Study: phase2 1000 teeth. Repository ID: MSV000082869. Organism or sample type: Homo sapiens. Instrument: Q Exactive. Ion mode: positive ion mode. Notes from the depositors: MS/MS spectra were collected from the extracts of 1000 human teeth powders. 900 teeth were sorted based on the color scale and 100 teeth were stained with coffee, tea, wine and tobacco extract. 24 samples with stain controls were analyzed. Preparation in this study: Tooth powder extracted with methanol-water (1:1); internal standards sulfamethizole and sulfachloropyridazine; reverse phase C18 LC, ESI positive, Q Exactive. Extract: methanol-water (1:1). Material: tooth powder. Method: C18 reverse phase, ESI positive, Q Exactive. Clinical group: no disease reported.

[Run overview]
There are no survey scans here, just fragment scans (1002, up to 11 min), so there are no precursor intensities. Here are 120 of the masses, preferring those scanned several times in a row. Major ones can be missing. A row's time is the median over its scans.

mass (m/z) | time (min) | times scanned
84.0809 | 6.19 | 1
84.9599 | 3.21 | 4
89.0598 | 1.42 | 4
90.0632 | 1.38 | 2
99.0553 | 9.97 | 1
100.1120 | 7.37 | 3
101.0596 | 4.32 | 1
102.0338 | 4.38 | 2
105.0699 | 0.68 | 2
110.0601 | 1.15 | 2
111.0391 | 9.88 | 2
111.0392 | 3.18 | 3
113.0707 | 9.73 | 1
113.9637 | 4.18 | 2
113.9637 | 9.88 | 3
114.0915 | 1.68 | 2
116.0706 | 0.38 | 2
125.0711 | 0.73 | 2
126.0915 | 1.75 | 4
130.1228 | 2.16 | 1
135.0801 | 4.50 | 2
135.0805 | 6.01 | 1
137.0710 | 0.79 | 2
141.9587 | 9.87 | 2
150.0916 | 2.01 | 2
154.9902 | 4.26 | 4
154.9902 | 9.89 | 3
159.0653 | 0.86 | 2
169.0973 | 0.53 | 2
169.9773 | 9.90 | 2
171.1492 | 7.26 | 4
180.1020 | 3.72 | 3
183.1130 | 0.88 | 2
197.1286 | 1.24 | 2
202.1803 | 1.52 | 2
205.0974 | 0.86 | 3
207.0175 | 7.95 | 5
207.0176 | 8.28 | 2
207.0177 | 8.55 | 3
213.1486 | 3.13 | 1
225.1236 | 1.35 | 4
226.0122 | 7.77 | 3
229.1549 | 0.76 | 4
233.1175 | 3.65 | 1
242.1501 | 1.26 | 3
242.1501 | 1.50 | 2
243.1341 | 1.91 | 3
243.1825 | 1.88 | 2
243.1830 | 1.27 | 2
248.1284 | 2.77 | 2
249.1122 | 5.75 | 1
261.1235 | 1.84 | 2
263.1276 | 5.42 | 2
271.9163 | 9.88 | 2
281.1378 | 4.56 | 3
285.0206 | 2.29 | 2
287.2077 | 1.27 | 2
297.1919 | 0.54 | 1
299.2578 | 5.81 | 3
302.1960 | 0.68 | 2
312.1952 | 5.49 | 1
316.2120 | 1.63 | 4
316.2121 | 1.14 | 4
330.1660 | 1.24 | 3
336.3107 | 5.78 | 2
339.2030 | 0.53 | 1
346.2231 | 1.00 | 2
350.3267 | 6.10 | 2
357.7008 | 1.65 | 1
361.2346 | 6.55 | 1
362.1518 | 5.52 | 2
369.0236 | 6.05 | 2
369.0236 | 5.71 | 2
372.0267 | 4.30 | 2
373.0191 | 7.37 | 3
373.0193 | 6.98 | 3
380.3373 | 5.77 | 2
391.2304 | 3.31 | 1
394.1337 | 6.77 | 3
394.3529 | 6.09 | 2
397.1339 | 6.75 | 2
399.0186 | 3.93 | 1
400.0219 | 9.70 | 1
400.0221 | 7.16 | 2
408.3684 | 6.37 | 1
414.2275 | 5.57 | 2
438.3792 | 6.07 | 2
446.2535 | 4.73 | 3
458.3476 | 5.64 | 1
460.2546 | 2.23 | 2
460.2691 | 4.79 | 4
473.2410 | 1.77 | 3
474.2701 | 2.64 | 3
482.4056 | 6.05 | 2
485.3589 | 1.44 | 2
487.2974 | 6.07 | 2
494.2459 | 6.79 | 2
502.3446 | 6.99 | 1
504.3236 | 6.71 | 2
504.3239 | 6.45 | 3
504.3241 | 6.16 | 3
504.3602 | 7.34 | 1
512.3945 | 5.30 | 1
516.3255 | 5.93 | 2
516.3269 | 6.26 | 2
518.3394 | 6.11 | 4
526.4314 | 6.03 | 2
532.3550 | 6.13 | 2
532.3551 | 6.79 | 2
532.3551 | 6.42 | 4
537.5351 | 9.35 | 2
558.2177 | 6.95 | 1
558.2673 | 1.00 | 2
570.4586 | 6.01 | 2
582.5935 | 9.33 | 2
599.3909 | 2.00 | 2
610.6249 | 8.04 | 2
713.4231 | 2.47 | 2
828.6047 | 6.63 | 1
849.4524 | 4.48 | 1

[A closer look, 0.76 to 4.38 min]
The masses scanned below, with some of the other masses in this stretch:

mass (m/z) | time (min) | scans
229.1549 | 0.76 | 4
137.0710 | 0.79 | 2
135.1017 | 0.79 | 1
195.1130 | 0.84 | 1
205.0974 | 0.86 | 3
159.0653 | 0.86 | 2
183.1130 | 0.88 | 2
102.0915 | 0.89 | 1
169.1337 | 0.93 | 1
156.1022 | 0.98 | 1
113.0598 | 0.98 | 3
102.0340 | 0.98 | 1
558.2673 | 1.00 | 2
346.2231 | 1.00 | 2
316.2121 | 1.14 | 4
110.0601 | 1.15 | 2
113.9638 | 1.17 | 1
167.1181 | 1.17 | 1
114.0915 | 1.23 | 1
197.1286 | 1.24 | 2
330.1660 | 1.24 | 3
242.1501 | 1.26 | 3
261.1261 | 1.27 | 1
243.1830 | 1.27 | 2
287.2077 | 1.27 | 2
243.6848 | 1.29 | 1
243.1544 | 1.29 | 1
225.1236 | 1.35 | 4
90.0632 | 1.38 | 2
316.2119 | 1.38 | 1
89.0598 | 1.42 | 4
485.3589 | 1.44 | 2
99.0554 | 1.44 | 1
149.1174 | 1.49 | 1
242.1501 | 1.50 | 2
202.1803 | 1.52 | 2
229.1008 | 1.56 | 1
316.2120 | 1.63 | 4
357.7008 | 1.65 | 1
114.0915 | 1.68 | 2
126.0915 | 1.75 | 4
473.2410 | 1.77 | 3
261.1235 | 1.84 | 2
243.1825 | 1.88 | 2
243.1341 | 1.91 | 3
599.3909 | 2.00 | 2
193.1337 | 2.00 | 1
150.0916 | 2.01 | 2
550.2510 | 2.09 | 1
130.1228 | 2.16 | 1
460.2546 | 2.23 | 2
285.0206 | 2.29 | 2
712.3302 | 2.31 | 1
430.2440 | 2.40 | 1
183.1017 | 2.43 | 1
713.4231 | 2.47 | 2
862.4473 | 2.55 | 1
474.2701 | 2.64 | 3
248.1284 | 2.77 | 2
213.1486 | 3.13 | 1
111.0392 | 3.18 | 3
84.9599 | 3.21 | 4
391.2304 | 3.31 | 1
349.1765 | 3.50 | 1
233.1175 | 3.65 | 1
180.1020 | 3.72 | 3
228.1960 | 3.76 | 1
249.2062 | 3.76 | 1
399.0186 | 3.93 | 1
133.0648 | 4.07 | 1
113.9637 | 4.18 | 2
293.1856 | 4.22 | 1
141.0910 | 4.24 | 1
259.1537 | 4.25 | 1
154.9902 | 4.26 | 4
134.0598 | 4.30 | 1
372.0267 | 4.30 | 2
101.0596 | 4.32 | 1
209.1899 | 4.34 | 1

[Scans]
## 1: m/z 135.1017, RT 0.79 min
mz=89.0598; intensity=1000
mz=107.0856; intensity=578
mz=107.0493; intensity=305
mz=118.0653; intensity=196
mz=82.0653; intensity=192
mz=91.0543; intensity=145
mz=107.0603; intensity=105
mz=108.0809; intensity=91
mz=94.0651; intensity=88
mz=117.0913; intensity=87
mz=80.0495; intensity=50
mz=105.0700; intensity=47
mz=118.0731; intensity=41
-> Mass differences fit C2H6O to 89.0598. By mass alone: 117.0913 C6H13O2+, 89.0598 C4H9O2+. Often a marker: 89.0598 (polyethylene glycol unit); isomers are possible.

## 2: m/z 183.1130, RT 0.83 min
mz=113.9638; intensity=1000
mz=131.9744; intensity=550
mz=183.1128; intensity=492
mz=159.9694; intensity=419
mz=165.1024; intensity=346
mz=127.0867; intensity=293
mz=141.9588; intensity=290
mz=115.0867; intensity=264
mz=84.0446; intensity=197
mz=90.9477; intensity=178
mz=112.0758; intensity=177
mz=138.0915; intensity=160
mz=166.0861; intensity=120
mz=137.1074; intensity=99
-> Ion formula C9H15N2O2+; adduct and structure open. A better scan would help confirm this. Much of the strong signal is not assigned to this ion.

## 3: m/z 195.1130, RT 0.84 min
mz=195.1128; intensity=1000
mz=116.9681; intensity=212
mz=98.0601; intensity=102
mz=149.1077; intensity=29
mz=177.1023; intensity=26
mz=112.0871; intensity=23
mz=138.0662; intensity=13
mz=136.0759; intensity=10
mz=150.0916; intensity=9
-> Tentative composition C10H15N2O2+.

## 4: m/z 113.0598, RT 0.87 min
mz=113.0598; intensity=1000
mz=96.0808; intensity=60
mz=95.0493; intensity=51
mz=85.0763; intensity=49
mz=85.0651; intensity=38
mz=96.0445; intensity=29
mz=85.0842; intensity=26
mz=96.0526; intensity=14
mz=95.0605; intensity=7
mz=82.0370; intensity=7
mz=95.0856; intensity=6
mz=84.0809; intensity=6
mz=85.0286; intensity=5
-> C6H9O2+; most likely C6H8O2 as [M+H]+. No structure assigned.

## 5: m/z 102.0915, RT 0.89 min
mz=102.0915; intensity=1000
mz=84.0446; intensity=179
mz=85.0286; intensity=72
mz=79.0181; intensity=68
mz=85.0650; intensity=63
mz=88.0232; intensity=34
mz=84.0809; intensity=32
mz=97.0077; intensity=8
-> Ion formula C5H12NO+; adduct and structure open.

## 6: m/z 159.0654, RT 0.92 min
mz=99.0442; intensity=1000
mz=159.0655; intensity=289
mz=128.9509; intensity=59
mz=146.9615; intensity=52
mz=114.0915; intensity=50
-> Tentative composition C7H11O4+.
Annotated peaks:
- 99.0442 C5H7O2+ loss of C2H4O2
- 159.0655 C7H11O4+ (precursor)

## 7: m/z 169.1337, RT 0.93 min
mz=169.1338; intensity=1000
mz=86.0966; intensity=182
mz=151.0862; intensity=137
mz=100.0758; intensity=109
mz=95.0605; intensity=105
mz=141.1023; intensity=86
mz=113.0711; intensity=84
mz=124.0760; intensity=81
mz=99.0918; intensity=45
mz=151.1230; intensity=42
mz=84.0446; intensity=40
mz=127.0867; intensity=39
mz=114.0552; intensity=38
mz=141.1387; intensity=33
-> C9H17N2O+; most likely C9H16N2O as [M+H]+. No structure assigned.
Annotated peaks:
- 84.0446 C4H6NO+ loss of C5H11N
- 86.0966 C5H12N+ loss of C4H5NO
- 95.0605 C5H7N2+ loss of C4H10O
- 99.0918 C5H11N2+ loss of C4H6O
- 100.0758 C5H10NO+ loss of C4H7N
- 113.0711 C5H9N2O+ loss of C4H8
- 124.0760 C7H10NO+ loss of C2H7N
- 127.0867 C6H11N2O+ loss of C3H6
- 141.1023 C7H13N2O+ loss of C2H4
- 141.1387 C8H17N2+ loss of CO
- 151.1230 C9H15N2+ loss of H2O
- 169.1338 C9H17N2O+ (precursor)

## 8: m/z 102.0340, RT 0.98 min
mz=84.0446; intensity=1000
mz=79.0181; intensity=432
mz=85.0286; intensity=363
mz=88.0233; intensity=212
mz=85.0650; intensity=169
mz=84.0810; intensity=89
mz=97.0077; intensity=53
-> Unassigned.

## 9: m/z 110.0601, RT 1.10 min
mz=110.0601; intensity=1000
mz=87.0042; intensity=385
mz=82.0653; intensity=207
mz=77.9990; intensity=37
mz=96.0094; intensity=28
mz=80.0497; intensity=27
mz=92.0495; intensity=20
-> Tentative composition C6H8NO+.

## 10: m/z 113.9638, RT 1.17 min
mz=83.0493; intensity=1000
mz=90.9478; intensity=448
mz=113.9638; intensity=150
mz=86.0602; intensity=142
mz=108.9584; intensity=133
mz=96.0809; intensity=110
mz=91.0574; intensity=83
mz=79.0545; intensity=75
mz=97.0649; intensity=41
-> No annotation.

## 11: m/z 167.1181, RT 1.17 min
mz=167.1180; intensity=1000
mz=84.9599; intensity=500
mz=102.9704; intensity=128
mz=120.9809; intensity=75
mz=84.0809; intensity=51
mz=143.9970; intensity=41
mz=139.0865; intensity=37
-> Tentative composition C9H15N2O+. This ion alone may not settle the call.

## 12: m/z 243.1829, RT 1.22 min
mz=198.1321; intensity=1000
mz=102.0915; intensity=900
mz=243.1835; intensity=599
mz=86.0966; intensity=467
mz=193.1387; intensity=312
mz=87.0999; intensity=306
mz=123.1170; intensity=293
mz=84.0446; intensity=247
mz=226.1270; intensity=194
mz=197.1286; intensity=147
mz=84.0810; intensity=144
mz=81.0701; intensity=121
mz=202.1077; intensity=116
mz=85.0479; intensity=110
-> By mass alone: 123.1170 C9H15+, 102.0915 C5H12NO+, 86.0966 C5H12N+, 84.0810 C5H10N+, 84.0446 C4H6NO+, 81.0701 C6H9+. Often a marker: 86.0966 (leucine or isoleucine immonium), 84.0446 (glutamate or glutamine fragment); isomers are possible.

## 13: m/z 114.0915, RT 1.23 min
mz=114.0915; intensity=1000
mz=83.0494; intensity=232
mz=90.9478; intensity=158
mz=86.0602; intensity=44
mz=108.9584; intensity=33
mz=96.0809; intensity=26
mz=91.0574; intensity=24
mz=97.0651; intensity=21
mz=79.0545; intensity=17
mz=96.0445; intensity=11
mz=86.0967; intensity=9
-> Tentatively Caprolactam, OC1=NCCCCC1 (C6H11NO, [M+H]+).
Annotated peaks:
- 79.0545 C6H7+ loss of H2O + NH3
- 83.0494 C5H7O+ loss of CH5N
- 86.0602 C4H8NO+ loss of C2H4
- 86.0967 C5H12N+ loss of CO
- 96.0809 C6H10N+ loss of H2O
- 97.0651 C6H9O+ loss of NH3
- 114.0915 C6H12NO+ (precursor)
Candidates for C6H11NO [M+H]+, with the chance of each:
- Caprolactam, OC1=NCCCCC1, p=0.69
- none of these, p=0.31

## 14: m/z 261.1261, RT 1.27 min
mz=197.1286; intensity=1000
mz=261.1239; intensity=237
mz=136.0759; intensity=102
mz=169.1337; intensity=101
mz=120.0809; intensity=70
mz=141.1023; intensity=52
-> C14H17N2O3+; most likely C14H16N2O3 as [M+H]+. No structure assigned.

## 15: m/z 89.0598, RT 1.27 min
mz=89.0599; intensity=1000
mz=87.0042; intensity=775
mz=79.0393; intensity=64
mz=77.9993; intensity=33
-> Ion formula C4H9O2+; adduct and structure open. A better scan would help confirm this.

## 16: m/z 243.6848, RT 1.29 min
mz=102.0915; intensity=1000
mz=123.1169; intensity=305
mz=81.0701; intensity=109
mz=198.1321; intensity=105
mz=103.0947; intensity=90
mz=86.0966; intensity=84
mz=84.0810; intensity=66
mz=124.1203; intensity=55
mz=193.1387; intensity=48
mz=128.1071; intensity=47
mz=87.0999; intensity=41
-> Unknown.

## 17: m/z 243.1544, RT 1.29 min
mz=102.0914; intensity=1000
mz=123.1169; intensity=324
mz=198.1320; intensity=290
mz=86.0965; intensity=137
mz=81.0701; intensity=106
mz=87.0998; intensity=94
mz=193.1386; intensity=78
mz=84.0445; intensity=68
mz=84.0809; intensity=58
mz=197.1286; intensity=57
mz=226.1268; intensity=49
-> Mass differences fit CH3NO to 198.1320. By mass alone: 123.1169 C9H15+, 102.0914 C5H12NO+, 86.0965 C5H12N+, 84.0809 C5H10N+, 84.0445 C4H6NO+, 81.0701 C6H9+.

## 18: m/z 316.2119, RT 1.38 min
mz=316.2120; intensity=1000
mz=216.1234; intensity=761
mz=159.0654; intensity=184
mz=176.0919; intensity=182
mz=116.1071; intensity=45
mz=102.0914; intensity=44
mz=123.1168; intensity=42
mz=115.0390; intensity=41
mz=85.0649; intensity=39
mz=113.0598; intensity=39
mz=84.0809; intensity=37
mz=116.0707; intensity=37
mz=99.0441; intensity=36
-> Tentatively COC(=O)CCC(=O)OCCN1C(C)(C)CC(O)CC1(C)C (C16H29NO5, [M+H]+).
Annotated peaks:
- 84.0809 C5H10N+
- 85.0649 C5H9O+
- 99.0441 C5H7O2+
- 102.0914 C5H12NO+
- 113.0598 C6H9O2+
- 115.0390 C5H7O3+
- 116.0707 C5H10NO2+
- 116.1071 C6H14NO+
- 123.1168 C9H15+ loss of C7H15NO5
- 159.0654 C7H11O4+ loss of C9H19NO
- 176.0919 C7H14NO4+ loss of C9H16O
- 216.1234 C10H18NO4+ loss of C6H12O
- 316.2120 C16H30NO5+ (precursor)
Candidates for C16H29NO5 [M+H]+, with the chance of each:
- COC(=O)CCC(=O)OCCN1C(C)(C)CC(O)CC1(C)C, p=0.65
- C=C(CC(=O)OC)OOCCN1C(C)(C)CC(O)CC1(C)C, p=0.06
- COC(=O)CCC(=O)OCCN1C(C)(C)CCC(O)C1(C)C, p=0.03
- none of these, p=0.26

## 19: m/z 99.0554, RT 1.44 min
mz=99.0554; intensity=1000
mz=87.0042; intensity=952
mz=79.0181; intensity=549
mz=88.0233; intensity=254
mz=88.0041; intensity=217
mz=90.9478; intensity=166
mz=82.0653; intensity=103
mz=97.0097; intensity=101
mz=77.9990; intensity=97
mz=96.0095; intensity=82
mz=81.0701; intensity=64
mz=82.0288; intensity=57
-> Ion formula C4H7N2O+; adduct and structure open. A better scan would help confirm this. Much of the strong signal is not assigned to this ion.

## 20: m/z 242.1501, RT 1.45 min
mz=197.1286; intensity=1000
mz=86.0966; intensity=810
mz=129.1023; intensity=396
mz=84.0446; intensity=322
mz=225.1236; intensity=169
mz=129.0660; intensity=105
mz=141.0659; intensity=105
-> [M+H]+ of C11H19N3O3; a weak lead is CC(C)CC1NC(=O)C(CCC(N)=O)NC1=O or something close to it. Likely class: Carboxylic acids and derivatives.
Annotated peaks:
- 84.0446 C4H6NO+ loss of C7H14N2O2
- 86.0966 C5H12N+ loss of C6H8N2O3
- 129.0660 C5H9N2O2+ loss of C6H11NO
- 129.1023 C6H13N2O+ loss of C5H7NO2
- 141.0659 C6H9N2O2+ loss of C5H11NO
- 197.1286 C10H17N2O2+ loss of CH3NO
- 225.1236 C11H17N2O3+ loss of NH3

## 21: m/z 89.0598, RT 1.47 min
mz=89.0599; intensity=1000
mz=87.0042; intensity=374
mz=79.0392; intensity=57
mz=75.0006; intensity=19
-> Ion formula C4H9O2+; adduct and structure open. A better scan would help confirm this.

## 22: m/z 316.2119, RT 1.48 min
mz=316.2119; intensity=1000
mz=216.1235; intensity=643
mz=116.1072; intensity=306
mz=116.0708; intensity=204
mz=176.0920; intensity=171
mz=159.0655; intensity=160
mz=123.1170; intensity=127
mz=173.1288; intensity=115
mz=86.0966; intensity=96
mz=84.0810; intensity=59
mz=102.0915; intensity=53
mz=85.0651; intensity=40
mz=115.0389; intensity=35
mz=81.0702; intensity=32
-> Tentatively COC(=O)CCC(=O)OCCN1C(C)(C)CC(O)CC1(C)C (C16H29NO5, [M+H]+).
Annotated peaks:
- 81.0702 C6H9+
- 84.0810 C5H10N+
- 85.0651 C5H9O+
- 86.0966 C5H12N+
- 102.0915 C5H12NO+
- 115.0389 C5H7O3+
- 116.0708 C5H10NO2+
- 116.1072 C6H14NO+
- 123.1170 C9H15+ loss of C7H15NO5
- 159.0655 C7H11O4+ loss of C9H19NO
- 176.0920 C7H14NO4+ loss of C9H16O
- 216.1235 C10H18NO4+ loss of C6H12O
- 316.2119 C16H30NO5+ (precursor)
Candidates for C16H29NO5 [M+H]+, with the chance of each:
- COC(=O)CCC(=O)OCCN1C(C)(C)CC(O)CC1(C)C, p=0.67
- C=C(CC(=O)OC)OOCCN1C(C)(C)CC(O)CC1(C)C, p=0.07
- COC(=O)CCC(=O)OCCN1C(C)(C)CCC(O)C1(C)C, p=0.03
- none of these, p=0.23

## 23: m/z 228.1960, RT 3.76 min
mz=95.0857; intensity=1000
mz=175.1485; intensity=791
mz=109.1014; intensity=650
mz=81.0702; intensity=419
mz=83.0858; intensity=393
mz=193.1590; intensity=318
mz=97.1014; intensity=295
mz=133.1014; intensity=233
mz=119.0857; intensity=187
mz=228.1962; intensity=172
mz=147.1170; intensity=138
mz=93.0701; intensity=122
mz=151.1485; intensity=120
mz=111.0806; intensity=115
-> Ion formula C13H26NO2+; adduct and structure open. Likely class: Fatty Acyls.
Annotated peaks:
- 81.0702 C6H9+ loss of C7H17NO2
- 83.0858 C6H11+ loss of C7H15NO2
- 93.0701 C7H9+
- 95.0857 C7H11+ loss of C6H15NO2
- 97.1014 C7H13+ loss of C6H13NO2
- 109.1014 C8H13+ loss of C5H13NO2
- 111.0806 C7H11O+ loss of C6H15NO
- 119.0857 C9H11+
- 133.1014 C10H13+
- 147.1170 C11H15+
- 151.1485 C11H19+ loss of C2H7NO2
- 175.1485 C13H19+ loss of 2 H2O + NH3
- 193.1590 C13H21O+ loss of H2O + NH3
- 228.1962 C13H26NO2+ (precursor)

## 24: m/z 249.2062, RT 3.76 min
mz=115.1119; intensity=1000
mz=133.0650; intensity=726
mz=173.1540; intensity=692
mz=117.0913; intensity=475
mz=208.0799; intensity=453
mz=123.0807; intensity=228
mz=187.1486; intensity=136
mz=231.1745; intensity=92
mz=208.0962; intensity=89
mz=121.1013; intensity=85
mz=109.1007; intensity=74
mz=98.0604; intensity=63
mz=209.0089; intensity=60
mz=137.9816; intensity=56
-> C13H29O4+; most likely C13H28O4 as [M+H]+. No structure assigned. Likely class: Organooxygen compounds.
Annotated peaks:
- 109.1007 C8H13+
- 115.1119 C7H15O+ loss of C6H14O3
- 117.0913 C6H13O2+ loss of C7H16O2
- 121.1013 C9H13+
- 123.0807 C8H11O+
- 173.1540 C10H21O2+ loss of C3H8O2
Candidates for C13H28O4 [M+H]+, with the chance of each:
- Tri(propylene glycol) butyl ether, CCCCOCC(C)OCC(C)OCC(C)O, p=0.18
- 2-[2-(2-butoxypropoxy)propoxy]propan-1-ol, CCCCOC(C)COC(C)COC(C)CO, p=0.05
- 3-[3-(3-butoxypropoxy)propoxy]propan-1-ol, CCCCOCCCOCCCOCCCO, p=0.04
- none of these, p=0.73

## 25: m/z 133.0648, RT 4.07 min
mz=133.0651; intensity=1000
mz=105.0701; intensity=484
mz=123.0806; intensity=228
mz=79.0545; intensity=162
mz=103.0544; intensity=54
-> Ion formula C9H9O+; adduct and structure open. Likely class: Benzene and substituted derivatives.
Annotated peaks:
- 79.0545 C6H7+ loss of C3H2O
- 103.0544 C8H7+ loss of CH2O
- 105.0701 C8H9+ loss of CO
- 133.0651 C9H9O+ (precursor)

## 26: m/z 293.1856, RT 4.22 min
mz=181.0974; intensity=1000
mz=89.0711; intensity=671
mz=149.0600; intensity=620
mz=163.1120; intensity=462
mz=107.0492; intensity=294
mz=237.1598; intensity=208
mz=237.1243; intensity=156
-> C16H25N2O3+; most likely C16H24N2O3 as [M+H]+. No structure assigned. Likely class: Benzene and substituted derivatives.
Annotated peaks:
- 89.0711 C3H9N2O+
- 107.0492 C7H7O+ loss of C9H18N2O2
- 149.0600 C9H9O2+ loss of C7H16N2O
- 163.1120 C11H15O+ loss of C5H10N2O2
- 181.0974 C9H13N2O2+ loss of C7H12O
- 237.1243 C12H17N2O3+ loss of C4H8
- 237.1598 C13H21N2O2+ loss of C3H4O
Candidates for C16H24N2O3 [M+H]+, with the chance of each:
- CCC(=O)NNC(=O)CCc1ccc(O)c(C(C)(C)C)c1 (in silico), p=0.19
- none of these, p=0.81

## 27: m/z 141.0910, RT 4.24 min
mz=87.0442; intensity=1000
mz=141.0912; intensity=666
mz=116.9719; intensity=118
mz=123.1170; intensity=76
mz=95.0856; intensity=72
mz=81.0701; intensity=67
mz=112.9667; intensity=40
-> Ion formula C8H13O2+; adduct and structure open. Possibly formed in the source.
Annotated peaks:
- 81.0701 C6H9+ loss of C2H4O2
- 87.0442 C4H7O2+ loss of C4H6
- 95.0856 C7H11+ loss of CH2O2
- 141.0912 C8H13O2+ (precursor)

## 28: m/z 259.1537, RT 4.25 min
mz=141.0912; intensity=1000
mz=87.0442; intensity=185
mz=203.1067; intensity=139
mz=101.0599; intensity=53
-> Tentative composition C13H23O5+. This ion alone may not settle the call.
Annotated peaks:
- 87.0442 C4H7O2+ loss of C9H16O3
- 101.0599 C5H9O2+ loss of C8H14O3
- 141.0912 C8H13O2+ loss of C5H10O3

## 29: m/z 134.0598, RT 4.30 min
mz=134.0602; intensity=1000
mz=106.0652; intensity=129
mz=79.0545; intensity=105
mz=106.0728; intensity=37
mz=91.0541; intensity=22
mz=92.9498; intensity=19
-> C8H8NO+; most likely C8H7NO as [M+H]+. No structure assigned.
Annotated peaks:
- 79.0545 C6H7+ loss of C2HNO
- 91.0541 C7H7+ loss of HNCO
- 106.0652 C7H8N+ loss of CO
- 134.0602 C8H8NO+ (precursor)
Candidates for C8H7NO [M+H]+, with the chance of each:
- 2-Oxindole, O=C1Cc2ccccc2N1, p=0.36
- 1,5-dihydrocyclopenta[b]pyridin-4-one, O=c1cc[nH]c2c1CC=C2, p=0.05
- none of these, p=0.59

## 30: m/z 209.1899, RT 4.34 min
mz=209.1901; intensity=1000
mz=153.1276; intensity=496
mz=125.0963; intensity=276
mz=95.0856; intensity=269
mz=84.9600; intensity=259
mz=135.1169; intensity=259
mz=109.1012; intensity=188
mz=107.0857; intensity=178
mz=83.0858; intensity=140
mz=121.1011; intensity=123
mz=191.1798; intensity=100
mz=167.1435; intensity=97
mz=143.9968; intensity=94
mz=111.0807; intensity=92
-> Ion formula C14H25O+; adduct and structure open.
Annotated peaks:
- 83.0858 C6H11+ loss of C8H14O
- 95.0856 C7H11+ loss of C7H14O
- 107.0857 C8H11+ loss of C6H14O
- 109.1012 C8H13+ loss of C6H12O
- 111.0807 C7H11O+ loss of C7H14
- 121.1011 C9H13+ loss of C5H12O
- 125.0963 C8H13O+ loss of C6H12
- 135.1169 C10H15+ loss of C4H10O
- 153.1276 C10H17O+ loss of C4H8
- 167.1435 C11H19O+ loss of C3H6
- 191.1798 C14H23+ loss of H2O
- 209.1901 C14H25O+ (precursor)

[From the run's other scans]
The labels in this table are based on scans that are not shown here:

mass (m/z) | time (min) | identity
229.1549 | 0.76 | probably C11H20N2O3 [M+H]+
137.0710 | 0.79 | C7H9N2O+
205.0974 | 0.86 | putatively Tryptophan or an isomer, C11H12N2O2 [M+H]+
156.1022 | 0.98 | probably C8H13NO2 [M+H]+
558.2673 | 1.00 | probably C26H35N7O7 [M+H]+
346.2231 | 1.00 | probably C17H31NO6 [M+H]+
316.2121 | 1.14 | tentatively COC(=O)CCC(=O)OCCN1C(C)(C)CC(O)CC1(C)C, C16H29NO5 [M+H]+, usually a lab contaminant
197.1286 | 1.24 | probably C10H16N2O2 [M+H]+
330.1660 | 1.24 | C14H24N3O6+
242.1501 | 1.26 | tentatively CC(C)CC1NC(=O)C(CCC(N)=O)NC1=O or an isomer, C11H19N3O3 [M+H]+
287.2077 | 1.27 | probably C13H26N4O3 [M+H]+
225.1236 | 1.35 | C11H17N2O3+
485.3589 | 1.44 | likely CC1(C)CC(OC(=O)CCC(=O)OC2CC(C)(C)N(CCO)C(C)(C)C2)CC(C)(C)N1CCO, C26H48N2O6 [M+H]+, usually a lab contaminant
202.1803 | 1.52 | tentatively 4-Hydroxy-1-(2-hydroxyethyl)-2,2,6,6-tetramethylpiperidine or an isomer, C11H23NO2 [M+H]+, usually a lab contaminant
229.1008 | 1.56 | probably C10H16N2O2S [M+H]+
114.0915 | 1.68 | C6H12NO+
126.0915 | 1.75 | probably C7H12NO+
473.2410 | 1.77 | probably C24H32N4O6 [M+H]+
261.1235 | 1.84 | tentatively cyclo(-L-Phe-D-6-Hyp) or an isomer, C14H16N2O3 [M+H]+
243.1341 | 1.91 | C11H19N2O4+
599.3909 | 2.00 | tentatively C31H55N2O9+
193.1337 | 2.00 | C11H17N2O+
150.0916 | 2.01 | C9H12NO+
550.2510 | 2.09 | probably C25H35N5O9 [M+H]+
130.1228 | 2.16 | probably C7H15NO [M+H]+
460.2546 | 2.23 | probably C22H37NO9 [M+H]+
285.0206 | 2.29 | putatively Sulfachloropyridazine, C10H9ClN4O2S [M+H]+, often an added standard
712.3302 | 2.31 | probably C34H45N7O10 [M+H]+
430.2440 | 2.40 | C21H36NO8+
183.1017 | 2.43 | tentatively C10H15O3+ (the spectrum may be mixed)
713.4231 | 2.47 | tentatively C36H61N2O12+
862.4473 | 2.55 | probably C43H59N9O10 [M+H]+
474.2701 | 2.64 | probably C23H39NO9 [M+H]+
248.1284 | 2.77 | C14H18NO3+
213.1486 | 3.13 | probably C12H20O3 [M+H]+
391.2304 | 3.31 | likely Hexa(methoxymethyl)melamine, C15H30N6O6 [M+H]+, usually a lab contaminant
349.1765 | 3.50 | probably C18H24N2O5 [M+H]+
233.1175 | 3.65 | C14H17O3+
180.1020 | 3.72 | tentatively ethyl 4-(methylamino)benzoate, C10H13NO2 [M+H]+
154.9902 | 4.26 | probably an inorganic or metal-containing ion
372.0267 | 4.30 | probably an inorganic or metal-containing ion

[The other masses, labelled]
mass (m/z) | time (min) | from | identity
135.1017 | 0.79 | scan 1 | unlabelled
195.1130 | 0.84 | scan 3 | tentatively C10H15N2O2+
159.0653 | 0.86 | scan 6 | tentatively C7H11O4+
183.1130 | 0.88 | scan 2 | probably C9H15N2O2+ (the spectrum may be mixed)
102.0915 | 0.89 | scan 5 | probably C5H12NO+
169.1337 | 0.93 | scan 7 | probably C9H16N2O [M+H]+
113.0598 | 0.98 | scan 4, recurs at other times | probably C6H8O2 [M+H]+ (perhaps background, or a peak's tail)
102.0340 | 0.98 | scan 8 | unlabelled
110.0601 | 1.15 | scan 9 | tentatively C6H8NO+
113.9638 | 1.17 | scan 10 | unlabelled
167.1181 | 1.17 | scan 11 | tentatively C9H15N2O+
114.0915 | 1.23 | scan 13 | tentatively Caprolactam, C6H11NO [M+H]+, usually a lab contaminant
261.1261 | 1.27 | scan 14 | probably C14H16N2O3 [M+H]+
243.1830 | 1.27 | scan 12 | unlabelled
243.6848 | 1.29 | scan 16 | unlabelled
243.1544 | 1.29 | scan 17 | unlabelled
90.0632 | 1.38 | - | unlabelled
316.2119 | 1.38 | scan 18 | tentatively COC(=O)CCC(=O)OCCN1C(C)(C)CC(O)CC1(C)C, C16H29NO5 [M+H]+, usually a lab contaminant
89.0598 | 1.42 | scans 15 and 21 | probably C4H9O2+
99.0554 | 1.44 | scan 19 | probably C4H7N2O+ (the spectrum may be mixed)
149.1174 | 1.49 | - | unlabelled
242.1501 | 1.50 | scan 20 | tentatively CC(C)CC1NC(=O)C(CCC(N)=O)NC1=O or an isomer, C11H19N3O3 [M+H]+
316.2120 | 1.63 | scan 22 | tentatively COC(=O)CCC(=O)OCCN1C(C)(C)CC(O)CC1(C)C, C16H29NO5 [M+H]+, usually a lab contaminant
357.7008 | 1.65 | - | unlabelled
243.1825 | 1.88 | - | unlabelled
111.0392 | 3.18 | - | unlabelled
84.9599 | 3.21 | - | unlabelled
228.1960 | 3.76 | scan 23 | C13H26NO2+
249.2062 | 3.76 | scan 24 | probably C13H28O4 [M+H]+
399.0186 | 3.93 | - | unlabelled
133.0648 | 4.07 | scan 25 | C9H9O+
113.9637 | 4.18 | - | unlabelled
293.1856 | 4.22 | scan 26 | probably C16H24N2O3 [M+H]+
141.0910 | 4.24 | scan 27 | C8H13O2+
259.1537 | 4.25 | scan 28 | tentatively C13H23O5+
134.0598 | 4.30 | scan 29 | probably C8H7NO [M+H]+
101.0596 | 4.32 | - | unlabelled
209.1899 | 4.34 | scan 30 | C14H25O+